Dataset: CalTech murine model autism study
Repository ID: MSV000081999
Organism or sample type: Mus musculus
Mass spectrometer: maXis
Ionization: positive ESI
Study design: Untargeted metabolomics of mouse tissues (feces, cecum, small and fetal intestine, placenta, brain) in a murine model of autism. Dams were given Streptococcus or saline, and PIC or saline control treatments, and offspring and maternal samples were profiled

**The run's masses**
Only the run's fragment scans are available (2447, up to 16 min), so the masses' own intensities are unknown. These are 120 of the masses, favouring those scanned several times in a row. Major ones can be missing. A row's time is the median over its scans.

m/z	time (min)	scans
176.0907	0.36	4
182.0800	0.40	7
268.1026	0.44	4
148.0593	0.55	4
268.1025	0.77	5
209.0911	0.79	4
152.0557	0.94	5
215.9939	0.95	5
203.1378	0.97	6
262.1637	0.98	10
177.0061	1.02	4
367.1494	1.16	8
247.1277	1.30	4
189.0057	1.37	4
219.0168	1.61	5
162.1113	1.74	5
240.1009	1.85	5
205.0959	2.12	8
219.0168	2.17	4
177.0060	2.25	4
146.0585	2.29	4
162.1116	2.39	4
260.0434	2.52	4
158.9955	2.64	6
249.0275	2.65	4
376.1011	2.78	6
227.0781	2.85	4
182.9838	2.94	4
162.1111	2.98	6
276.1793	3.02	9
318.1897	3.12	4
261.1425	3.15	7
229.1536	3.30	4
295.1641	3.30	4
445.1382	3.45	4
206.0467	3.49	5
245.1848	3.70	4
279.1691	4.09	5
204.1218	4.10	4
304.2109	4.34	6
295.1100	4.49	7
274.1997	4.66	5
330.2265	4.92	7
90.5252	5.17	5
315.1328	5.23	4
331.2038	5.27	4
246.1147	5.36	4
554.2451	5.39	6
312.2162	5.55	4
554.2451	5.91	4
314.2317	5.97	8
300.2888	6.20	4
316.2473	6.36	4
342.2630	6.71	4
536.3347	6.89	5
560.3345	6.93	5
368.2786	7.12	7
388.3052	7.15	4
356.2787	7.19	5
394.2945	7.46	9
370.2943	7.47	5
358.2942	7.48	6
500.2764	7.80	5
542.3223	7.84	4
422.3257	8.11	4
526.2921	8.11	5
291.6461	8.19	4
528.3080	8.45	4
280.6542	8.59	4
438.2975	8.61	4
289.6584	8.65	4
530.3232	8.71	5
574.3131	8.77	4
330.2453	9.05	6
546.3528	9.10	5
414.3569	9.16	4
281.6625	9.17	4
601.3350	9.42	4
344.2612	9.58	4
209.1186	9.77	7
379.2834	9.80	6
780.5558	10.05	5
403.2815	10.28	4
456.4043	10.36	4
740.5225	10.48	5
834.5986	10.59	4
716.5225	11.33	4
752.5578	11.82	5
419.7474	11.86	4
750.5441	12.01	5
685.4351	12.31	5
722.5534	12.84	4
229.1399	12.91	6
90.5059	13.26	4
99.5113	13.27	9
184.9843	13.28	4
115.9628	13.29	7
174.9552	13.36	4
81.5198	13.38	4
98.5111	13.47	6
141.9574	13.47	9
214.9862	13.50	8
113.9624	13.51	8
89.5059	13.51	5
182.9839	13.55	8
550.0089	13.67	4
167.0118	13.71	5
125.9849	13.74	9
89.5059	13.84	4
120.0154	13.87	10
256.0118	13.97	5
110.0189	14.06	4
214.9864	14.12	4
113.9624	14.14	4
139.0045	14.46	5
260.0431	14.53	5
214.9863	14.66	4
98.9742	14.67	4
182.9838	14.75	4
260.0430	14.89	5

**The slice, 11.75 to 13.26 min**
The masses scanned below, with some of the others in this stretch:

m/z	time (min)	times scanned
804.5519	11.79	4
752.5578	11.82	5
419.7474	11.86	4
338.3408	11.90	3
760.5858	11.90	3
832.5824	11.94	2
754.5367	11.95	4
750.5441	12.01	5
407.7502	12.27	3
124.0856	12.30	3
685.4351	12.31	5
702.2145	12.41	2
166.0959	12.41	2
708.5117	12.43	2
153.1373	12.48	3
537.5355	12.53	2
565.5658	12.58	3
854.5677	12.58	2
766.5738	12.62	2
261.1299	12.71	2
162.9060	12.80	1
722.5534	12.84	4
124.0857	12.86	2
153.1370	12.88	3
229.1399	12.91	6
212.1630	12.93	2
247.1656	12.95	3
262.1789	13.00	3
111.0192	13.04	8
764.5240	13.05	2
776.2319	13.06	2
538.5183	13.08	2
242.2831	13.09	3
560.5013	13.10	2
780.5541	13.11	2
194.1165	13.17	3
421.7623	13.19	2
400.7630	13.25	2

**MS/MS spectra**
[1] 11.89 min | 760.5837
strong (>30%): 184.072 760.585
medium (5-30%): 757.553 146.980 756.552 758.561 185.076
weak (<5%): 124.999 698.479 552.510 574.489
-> Likely formula C42H82NO8P ([M+H]+, ion C42H83NO8P+). Estimated probability 0.93. Likely class: Glycerophospholipids.
Peak assignments: 760.585 C42H83NO8P+ precursor; 184.072 C5H15NO4P+; 124.999 C2H6O4P+

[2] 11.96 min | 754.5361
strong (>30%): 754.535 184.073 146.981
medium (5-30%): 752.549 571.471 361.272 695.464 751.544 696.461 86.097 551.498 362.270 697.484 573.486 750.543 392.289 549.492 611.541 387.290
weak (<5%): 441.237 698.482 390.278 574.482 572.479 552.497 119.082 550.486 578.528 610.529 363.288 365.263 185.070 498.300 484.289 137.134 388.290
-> Likely the lipid PC 34:4 (C42H77NO8P, [M]+). Estimated probability 0.75.
Peak assignments: 754.535 C42H77NO8P+ precursor; 695.464 C39H68O8P+ loss of C3H9N; 610.529 C37H73NO3P+; 573.486 C37H65O4+; 571.471 C37H63O4+; 552.497 C34H66NO4+; 551.498 C35H67O4+; 441.237 C23H38O6P+; 392.289 C20H43NO4P+; 390.278 C27H36NO+; 361.272 C23H37O3+; 184.073 C5H15NO4P+; 86.097 C5H12N+

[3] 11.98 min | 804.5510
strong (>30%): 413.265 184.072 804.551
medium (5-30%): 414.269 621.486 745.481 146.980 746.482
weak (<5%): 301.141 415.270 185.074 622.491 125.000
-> Likely formula C46H78NO8P ([M+H]+, ion C46H79NO8P+). This scan alone may not settle the call. Estimated probability 0.73.
Peak assignments: 804.551 C46H79NO8P+ precursor; 745.481 C43H70O8P+ loss of C3H9N; 301.141 C18H21O4+; 184.072 C5H15NO4P+

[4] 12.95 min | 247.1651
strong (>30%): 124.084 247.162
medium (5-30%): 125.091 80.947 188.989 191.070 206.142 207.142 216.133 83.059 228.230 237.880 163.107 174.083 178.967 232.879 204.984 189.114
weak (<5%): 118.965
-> Best ion formula, uncertain: C11H23N2O4+.

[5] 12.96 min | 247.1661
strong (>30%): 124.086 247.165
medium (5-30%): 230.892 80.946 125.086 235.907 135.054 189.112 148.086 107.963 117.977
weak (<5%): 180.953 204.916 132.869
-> Best ion formula, uncertain: C12H19N6+. This scan alone may not settle the call. Estimated probability 0.88.
Peak assignments: 247.165 C12H19N6+ precursor; 189.112 C10H13N4+ loss of C2H6N2; 148.086 C8H10N3+ loss of C4H9N3; 124.086 C6H10N3+

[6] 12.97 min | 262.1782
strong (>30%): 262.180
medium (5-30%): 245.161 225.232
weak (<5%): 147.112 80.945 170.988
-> Best ion formula, uncertain: C16H24NO2+. This scan alone may not settle the call.

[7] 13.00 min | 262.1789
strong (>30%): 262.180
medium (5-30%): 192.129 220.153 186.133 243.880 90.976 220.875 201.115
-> Best ion formula, uncertain: C16H24NO2+. This scan alone may not settle the call.

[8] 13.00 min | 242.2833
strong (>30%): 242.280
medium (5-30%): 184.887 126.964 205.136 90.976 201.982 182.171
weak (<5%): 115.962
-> Best ion formula, uncertain: C16H36N+.

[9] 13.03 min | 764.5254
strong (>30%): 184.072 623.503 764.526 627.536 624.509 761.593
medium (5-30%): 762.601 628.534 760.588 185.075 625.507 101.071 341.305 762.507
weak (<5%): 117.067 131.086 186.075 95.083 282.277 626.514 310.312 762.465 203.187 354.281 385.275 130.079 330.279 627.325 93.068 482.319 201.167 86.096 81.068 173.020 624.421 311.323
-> Mass differences fit C2H8NO4P to 623.503. Fragments with one fitting formula: 101.071 C4H9N2O+. No formula scored well. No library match.

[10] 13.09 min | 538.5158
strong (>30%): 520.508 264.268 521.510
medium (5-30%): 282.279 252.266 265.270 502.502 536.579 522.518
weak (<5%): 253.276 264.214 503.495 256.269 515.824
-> Lipid: Cer 18:1;O2/16:0 (C34H67NO3, [M+H]+). Double-bond positions are not determined.
Peak assignments: 520.508 C34H66NO2+ loss of H2O; 282.279 C18H36NO+; 264.268 C18H34N+; 252.266 C17H34N+

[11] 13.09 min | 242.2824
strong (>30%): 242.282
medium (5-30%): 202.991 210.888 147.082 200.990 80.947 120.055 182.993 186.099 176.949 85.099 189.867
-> Best ion formula, uncertain: C16H36N+. This scan alone may not settle the call.

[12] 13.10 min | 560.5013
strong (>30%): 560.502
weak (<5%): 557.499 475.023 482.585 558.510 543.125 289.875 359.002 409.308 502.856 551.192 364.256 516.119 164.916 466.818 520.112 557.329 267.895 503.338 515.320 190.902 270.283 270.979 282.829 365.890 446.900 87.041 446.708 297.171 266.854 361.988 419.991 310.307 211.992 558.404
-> Elutes with scan 10, and together they fit one molecule, C34H67NO3, as [M+H]+ there and [M+Na]+ here. The ion is then C34H67NNaO3+.

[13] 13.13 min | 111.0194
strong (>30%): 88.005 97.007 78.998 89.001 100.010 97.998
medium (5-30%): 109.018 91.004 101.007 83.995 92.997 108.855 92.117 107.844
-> Best ion formula, uncertain: C2H8O3P+. This scan alone may not settle the call. Much of the strong signal is not assigned to this ion.

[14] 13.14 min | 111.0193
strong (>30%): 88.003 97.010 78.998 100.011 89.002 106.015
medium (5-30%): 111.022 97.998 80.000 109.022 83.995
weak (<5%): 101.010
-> Best ion formula, uncertain: C2H8O3P+. This scan alone may not settle the call. Much of the strong signal is not assigned to this ion.

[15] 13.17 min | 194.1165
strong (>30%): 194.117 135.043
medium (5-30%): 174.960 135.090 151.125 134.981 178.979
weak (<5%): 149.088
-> Best ion formula, uncertain: C11H16NO2+.

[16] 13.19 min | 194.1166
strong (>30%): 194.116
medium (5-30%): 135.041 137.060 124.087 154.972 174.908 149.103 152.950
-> Best ion formula, uncertain: C11H16NO2+.

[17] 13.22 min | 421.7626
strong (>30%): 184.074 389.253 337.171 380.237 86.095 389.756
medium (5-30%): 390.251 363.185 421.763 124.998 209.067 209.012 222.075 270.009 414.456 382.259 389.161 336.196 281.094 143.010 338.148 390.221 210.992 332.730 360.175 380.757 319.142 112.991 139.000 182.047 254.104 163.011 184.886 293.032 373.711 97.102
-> Fragments with one fitting formula: 97.102 C7H13+, 86.095 C5H12N+. No formula scored well. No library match.

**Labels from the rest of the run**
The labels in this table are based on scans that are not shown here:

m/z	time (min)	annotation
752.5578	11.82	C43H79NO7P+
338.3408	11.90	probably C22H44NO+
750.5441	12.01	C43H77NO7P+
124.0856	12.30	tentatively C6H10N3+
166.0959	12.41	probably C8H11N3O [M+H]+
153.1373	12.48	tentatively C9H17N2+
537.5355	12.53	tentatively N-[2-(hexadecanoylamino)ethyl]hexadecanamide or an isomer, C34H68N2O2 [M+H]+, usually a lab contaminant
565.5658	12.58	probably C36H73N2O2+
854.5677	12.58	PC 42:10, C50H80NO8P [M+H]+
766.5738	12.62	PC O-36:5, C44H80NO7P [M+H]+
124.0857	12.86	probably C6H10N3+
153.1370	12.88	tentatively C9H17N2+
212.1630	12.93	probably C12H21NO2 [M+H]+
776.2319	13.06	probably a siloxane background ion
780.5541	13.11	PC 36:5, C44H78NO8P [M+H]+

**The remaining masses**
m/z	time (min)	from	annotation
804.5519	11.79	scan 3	probably C46H78NO8P [M+H]+
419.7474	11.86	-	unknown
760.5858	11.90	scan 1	probably C42H82NO8P [M+H]+
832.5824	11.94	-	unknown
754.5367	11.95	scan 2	likely PC 34:4, C42H77NO8P [M]+
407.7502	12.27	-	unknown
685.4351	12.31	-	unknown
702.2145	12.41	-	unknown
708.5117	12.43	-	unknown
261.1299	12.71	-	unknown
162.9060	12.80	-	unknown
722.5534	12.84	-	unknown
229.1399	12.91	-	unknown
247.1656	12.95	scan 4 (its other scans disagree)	tentatively C11H23N2O4+
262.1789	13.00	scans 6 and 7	tentatively C16H24NO2+
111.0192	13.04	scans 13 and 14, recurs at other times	tentatively C2H8O3P+ (the spectrum may be mixed) (perhaps background, or a peak's tail)
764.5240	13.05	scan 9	unknown
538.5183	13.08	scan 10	Cer 18:1;O2/16:0, C34H67NO3 [M+H]+
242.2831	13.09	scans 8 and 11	tentatively C16H36N+
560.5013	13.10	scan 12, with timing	probably [M+Na]+ of the molecule that gives 538.5183 (Cer 18:1;O2/16:0)
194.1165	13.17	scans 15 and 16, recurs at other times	tentatively C11H16NO2+ (perhaps background, or a peak's tail)
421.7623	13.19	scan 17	unknown
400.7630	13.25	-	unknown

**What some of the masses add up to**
- At 13.08 min, 2 masses probably come from one molecule, Cer 18:1;O2/16:0 (C34H67NO3): 538.5183 [M+H]+ and 560.5013 [M+Na]+.